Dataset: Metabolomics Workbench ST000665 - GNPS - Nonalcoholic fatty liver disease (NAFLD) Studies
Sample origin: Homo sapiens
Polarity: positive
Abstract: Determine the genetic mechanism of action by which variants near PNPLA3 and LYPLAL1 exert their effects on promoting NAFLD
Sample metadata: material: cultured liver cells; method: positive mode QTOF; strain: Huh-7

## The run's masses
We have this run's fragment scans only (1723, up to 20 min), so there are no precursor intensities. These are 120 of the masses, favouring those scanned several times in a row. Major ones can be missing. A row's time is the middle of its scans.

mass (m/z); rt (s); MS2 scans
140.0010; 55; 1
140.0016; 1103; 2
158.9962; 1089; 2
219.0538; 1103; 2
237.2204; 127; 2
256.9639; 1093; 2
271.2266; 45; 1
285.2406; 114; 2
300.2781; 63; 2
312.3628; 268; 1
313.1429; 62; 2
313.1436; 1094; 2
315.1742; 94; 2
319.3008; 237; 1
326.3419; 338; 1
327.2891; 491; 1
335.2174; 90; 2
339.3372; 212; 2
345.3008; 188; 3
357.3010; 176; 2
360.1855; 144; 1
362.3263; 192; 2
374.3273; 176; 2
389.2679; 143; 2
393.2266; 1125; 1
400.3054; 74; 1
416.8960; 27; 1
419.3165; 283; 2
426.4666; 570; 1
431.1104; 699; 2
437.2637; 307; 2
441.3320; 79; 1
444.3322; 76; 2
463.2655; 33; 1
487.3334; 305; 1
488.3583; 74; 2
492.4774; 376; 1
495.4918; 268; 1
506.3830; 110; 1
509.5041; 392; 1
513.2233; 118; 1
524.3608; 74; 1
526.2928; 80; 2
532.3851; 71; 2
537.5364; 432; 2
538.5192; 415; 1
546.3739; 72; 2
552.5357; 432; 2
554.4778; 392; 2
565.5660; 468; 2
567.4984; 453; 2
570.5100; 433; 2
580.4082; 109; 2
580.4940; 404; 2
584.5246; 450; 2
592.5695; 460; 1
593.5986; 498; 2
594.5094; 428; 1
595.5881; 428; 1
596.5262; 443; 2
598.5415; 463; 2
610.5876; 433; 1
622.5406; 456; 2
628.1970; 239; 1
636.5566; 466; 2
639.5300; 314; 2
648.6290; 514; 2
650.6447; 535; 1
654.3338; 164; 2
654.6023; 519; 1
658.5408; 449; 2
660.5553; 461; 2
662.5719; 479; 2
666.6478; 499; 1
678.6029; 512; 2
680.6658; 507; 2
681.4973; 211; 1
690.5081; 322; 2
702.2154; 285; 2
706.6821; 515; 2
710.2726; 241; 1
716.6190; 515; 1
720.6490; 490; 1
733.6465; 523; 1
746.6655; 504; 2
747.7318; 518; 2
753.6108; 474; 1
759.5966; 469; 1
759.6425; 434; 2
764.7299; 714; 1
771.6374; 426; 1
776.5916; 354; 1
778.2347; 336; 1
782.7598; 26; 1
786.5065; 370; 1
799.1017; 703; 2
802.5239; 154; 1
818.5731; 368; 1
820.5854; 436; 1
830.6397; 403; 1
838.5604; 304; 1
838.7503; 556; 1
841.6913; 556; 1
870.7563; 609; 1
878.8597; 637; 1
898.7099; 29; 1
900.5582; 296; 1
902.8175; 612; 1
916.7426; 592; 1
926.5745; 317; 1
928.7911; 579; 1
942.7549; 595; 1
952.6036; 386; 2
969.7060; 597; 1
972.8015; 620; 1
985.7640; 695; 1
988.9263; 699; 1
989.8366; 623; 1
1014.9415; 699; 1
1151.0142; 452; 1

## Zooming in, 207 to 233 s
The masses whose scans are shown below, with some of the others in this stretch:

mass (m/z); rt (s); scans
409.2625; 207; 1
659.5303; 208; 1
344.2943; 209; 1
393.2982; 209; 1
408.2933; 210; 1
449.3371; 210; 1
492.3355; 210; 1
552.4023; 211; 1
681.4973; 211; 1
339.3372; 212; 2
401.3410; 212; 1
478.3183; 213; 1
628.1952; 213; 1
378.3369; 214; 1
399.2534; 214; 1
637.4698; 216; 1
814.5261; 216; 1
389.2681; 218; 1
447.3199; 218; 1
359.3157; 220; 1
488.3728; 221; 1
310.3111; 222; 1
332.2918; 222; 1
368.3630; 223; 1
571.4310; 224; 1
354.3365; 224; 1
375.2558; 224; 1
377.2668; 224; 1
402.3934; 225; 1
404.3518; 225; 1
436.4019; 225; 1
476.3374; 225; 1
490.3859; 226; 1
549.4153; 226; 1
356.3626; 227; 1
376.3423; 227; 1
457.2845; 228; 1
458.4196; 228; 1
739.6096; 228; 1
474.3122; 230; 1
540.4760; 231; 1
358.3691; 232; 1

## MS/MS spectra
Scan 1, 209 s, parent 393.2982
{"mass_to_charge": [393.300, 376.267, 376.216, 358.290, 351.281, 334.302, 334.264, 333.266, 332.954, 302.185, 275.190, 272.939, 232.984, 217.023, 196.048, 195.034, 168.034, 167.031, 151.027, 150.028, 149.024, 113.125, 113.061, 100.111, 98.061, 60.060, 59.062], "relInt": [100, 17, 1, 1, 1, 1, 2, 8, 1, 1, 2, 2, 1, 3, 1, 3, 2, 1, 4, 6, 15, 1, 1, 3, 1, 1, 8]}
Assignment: Ion formula probably C22H42NaO4+. This ion alone may not settle the call.

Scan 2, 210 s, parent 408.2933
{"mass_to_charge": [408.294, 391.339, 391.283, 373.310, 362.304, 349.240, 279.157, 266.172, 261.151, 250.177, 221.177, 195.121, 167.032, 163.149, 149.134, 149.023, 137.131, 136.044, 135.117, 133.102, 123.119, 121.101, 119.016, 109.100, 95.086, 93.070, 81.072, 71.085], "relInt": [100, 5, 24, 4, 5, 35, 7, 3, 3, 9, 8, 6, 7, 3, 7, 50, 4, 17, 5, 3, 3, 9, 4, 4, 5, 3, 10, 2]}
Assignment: Low-mass fragments fit 163.149 C12H19+, 135.117 C10H15+, 133.102 C10H13+, 95.086 C7H11+, 93.070 C7H9+.

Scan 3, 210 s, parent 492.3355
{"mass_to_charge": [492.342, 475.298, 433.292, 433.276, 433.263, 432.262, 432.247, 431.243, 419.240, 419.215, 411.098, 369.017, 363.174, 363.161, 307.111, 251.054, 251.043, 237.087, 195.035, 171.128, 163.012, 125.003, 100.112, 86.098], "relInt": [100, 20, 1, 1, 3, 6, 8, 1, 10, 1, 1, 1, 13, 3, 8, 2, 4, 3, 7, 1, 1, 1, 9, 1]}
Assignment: Precursor loses C3H9N to 433.263. Low-mass fragments fit 100.112 C6H14N+.

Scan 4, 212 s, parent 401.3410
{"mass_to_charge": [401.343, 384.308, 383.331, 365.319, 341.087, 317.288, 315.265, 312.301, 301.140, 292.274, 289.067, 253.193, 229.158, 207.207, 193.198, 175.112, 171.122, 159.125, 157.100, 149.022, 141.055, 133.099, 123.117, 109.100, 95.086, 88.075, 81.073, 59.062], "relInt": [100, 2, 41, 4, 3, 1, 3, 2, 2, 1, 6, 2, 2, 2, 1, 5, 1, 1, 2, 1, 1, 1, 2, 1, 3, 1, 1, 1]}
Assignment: Likely formula C27H44O2 ([M+H]+, ion C27H45O2+). This scan alone may not settle the call.
Peak formulas, by exact mass: 95.086: C7H11+ | 123.117: C9H15+ | 175.112: C12H15O+ | 229.158: C16H21O+ | 365.319: C27H41+ (2 H2O lost) | 383.331: C27H43O+ (H2O lost) | 401.343: C27H45O2+ (precursor)
Candidates for C27H44O2 [M+H]+, with the chance of each: alfacalcidol, C=C1C(=CC=C2CCCC3(C)C2CCC3C(C)CCCC(C)C)CC(O)CC1O (0.23) | cholesta-5,7-dien-3beta,25-diol, CC(CCCC(C)(C)O)C1CCC2C3=CC=C4CC(O)CCC4(C)C3CCC21C (0.05) | 7-Dehydrocholesterol 5,6-oxide, CC(C)CCCC(C)C1CCC2C3=CC4OC45CC(O)CCC5(C)C3CCC21C (0.04) | something else (0.68)

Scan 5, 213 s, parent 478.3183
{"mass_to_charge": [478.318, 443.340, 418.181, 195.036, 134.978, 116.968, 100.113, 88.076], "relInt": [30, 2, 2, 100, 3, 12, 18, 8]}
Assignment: Low-mass fragments fit 100.113 C6H14N+, 88.076 C4H10NO+.

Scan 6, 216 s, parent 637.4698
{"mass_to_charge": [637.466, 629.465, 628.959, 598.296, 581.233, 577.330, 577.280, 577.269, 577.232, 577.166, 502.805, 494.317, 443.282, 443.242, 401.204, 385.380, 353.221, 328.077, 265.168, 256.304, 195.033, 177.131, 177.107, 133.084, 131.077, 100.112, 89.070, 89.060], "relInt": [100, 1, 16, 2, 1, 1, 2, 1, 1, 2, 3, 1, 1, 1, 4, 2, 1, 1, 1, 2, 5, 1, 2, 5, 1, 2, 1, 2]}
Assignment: Low-mass fragments fit 100.112 C6H14N+, 89.060 C4H9O2+.

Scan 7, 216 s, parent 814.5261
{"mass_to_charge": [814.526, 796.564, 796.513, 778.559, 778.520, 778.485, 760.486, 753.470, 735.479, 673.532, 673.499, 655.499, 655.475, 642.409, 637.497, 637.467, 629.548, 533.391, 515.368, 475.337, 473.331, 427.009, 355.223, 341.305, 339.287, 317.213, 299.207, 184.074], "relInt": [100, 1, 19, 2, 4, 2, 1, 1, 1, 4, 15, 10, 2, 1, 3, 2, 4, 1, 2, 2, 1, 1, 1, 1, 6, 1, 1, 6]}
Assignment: Ion formula probably C43H77NO11P+.
Peak formulas, by exact mass: 184.074: C5H15NO4P+ | 317.213: C20H29O3+ | 341.305: C21H41O3+ | 355.223: C16H36O6P+ | 475.337: C29H48O3P+ | 515.368: C32H52O3P+ | 637.467: C37H65O8+ | 637.497: C38H70O5P+ | 673.532: C42H74O4P+ | 735.479: C38H72O11P+ (C5H5N lost) | 753.470: C41H70O10P+ (C2H7NO lost) | 796.513: C43H75NO10P+ (H2O lost) | 814.526: C43H77NO11P+ (precursor)

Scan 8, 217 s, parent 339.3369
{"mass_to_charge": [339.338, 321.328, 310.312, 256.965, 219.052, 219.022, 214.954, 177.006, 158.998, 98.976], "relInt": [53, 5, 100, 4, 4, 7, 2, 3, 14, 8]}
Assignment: Candidate ion formulas, none certain: C21H43N2O+, score 0.65. If right, neutral C21H42N2O, [M+H]+. Under C21H43N2O+: assigned product ions: 321.328 C21H41N2+, 310.312 C20H40NO+.

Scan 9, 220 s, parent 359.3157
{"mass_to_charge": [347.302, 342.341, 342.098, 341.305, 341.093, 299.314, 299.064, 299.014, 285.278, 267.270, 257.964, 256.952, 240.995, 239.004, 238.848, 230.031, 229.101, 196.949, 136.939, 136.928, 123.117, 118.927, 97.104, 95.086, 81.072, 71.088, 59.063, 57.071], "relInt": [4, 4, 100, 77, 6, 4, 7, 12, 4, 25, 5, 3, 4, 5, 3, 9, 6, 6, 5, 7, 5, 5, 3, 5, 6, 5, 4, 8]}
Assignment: Ion formula C21H43O4+; adduct and structure open.

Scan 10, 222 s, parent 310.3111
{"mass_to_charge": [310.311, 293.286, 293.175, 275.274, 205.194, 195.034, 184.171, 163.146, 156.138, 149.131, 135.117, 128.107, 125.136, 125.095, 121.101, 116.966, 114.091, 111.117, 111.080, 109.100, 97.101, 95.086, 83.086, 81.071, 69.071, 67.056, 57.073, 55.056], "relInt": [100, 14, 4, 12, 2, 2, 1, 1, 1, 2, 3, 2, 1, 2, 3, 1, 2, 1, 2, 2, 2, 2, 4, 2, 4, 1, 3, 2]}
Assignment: Tentatively the lipid FA 20:1 amide (C20H39NO, [M+H]+).
Peak formulas, by exact mass: 81.071: C6H9+ | 83.086: C6H11+ | 95.086: C7H11+ | 97.101: C7H13+ | 109.100: C8H13+ | 111.080: C7H11O+ | 111.117: C8H15+ | 114.091: C6H12NO+ | 121.101: C9H13+ | 125.095: C8H13O+ | 128.107: C7H14NO+ | 135.117: C10H15+ | 156.138: C9H18NO+ | 184.171: C11H22NO+ | 275.274: C20H35+ (H2O + NH3 lost) | 293.286: C20H37O+ (NH3 lost) | 310.311: C20H40NO+ (precursor)

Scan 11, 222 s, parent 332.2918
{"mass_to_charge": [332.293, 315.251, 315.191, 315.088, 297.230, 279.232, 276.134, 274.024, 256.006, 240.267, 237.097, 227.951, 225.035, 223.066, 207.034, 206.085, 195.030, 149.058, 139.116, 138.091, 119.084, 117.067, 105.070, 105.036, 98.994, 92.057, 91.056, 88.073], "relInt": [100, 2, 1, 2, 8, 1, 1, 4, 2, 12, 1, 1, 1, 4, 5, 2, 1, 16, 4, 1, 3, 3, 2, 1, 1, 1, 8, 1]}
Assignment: Appears at about the same time as scan 10, and the two masses fit one molecule, C20H39NO, as [M+H]+ there and [M+Na]+ here. That would make the ion C20H39NNaO+.

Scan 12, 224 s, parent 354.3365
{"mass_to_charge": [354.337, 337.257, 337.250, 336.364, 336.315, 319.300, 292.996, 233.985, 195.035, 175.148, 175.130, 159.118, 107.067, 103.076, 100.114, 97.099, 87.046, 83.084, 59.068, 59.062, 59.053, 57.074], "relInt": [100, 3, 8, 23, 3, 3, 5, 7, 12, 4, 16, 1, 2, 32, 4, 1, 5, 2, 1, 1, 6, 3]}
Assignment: Ion formula probably C22H44NO2+. The call may need more than this one scan.

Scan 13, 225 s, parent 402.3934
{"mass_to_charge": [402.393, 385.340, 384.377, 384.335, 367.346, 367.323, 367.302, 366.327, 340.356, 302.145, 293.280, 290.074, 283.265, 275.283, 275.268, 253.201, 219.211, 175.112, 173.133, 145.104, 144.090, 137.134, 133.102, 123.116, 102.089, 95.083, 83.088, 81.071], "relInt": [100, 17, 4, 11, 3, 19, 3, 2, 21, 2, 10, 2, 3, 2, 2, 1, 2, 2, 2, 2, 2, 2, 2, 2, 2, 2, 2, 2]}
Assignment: Low-mass fragments fit 173.133 C13H17+, 133.102 C10H13+, 81.071 C6H9+.

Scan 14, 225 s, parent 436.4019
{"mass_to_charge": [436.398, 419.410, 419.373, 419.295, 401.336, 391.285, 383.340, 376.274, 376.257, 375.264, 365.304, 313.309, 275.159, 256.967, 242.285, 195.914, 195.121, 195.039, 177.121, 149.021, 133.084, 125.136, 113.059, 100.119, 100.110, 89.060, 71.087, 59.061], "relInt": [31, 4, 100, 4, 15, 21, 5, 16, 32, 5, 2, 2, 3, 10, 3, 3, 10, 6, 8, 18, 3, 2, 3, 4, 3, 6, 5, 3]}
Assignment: Low-mass fragments fit 89.060 C4H9O2+, 71.087 C5H11+.

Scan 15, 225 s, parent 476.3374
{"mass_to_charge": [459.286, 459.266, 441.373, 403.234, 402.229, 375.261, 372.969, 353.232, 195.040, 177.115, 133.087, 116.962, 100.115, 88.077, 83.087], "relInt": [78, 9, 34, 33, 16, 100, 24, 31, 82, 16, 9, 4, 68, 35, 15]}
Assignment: Low-mass fragments fit 133.087 C6H13O3+, 88.077 C4H10NO+.

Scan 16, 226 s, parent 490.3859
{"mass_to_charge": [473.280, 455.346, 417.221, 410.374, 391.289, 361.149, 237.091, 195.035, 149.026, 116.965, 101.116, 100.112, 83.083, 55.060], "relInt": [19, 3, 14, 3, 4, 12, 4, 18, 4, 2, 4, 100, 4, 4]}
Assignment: Ion formula probably C30H52NO4+. This scan alone may not settle the call.
Peak formulas, by exact mass: 100.112: C6H14N+

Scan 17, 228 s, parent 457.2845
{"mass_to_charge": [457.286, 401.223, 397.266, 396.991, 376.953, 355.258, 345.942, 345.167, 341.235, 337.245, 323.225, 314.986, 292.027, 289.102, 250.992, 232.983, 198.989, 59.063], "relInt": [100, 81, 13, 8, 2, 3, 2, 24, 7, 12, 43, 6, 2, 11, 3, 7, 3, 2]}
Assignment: Precursor loses C4H8 to 401.223, C2H4O2 to 397.266.

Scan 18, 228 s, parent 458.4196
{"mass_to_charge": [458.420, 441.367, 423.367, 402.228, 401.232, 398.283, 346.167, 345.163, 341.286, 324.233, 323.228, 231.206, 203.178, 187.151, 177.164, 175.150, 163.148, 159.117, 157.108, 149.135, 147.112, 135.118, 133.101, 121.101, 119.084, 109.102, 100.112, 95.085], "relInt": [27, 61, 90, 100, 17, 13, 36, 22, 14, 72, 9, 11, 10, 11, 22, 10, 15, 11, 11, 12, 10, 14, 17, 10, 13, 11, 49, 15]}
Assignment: Low-mass fragments fit 163.148 C12H19+, 159.117 C12H15+, 133.101 C10H13+, 121.101 C9H13+, 109.102 C8H13+, 100.112 C6H14N+.

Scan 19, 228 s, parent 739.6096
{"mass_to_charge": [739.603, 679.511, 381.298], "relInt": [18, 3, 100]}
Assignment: Tentatively the lipid MG 18:0 (C21H42O4, [2M+Na]+). This ion alone may not settle the call.

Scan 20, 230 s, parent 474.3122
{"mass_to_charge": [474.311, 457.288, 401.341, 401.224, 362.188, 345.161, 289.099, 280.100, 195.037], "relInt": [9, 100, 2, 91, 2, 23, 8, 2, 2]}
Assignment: Precursor loses NH3 to 457.288. Candidate ion formulas, none certain: C30H40N3O2+, score 0.84; C28H45NO3P+, score 0.15. Under C30H40N3O2+: assigned product ions: 457.288 C30H37N2O2+, 401.224 C26H29N2O2+, 345.161 C22H21N2O2+, 289.099 C18H13N2O2+.

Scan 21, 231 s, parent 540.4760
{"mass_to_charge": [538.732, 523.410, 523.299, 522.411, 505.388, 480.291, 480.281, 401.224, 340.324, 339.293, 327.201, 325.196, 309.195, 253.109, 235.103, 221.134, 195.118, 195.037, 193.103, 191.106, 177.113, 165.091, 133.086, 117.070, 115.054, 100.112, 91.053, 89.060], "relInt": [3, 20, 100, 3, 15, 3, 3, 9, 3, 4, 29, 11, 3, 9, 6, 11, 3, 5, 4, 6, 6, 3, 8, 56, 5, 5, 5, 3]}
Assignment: Low-mass fragments fit 117.070 C9H9+, 115.054 C9H7+.

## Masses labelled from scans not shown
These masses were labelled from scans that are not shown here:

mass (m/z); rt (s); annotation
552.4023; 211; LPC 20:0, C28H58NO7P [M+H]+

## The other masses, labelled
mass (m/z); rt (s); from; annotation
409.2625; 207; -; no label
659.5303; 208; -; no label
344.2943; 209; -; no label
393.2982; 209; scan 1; tentatively C22H42NaO4+
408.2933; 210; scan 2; no label
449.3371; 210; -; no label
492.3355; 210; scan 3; no label
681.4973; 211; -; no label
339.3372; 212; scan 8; no label
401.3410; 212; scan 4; probably C27H44O2 [M+H]+
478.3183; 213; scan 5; no label
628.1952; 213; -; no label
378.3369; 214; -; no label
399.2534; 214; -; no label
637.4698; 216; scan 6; no label
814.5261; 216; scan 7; tentatively C43H77NO11P+
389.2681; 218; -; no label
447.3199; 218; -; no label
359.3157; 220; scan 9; probably C21H43O4+
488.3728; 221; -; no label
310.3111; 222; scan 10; tentatively FA 20:1 amide, C20H39NO [M+H]+
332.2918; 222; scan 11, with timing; probably [M+Na]+ of the molecule that gives 310.3111 (tentatively FA 20:1 amide)
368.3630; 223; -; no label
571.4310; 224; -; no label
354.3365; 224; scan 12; tentatively C22H44NO2+
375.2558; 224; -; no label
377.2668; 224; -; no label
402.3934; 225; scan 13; no label
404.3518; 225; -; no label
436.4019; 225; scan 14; no label
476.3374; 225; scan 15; no label
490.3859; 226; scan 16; tentatively C30H52NO4+
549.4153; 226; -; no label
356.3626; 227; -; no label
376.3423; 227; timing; probably [M+NH4]+ of the molecule that gives 739.6096 (tentatively MG 18:0)
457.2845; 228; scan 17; no label
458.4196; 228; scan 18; no label
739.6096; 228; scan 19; tentatively MG 18:0, C21H42O4 [2M+Na]+
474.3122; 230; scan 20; no label
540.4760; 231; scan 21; no label
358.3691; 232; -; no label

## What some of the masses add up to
- At 222 s, 2 masses probably come from one molecule, tentatively FA 20:1 amide (C20H39NO): 310.3111 [M+H]+ and 332.2918 [M+Na]+.
- At 228 s, 2 masses probably come from one molecule, tentatively MG 18:0 (C21H42O4): 739.6096 [2M+Na]+ and 376.3423 [M+NH4]+.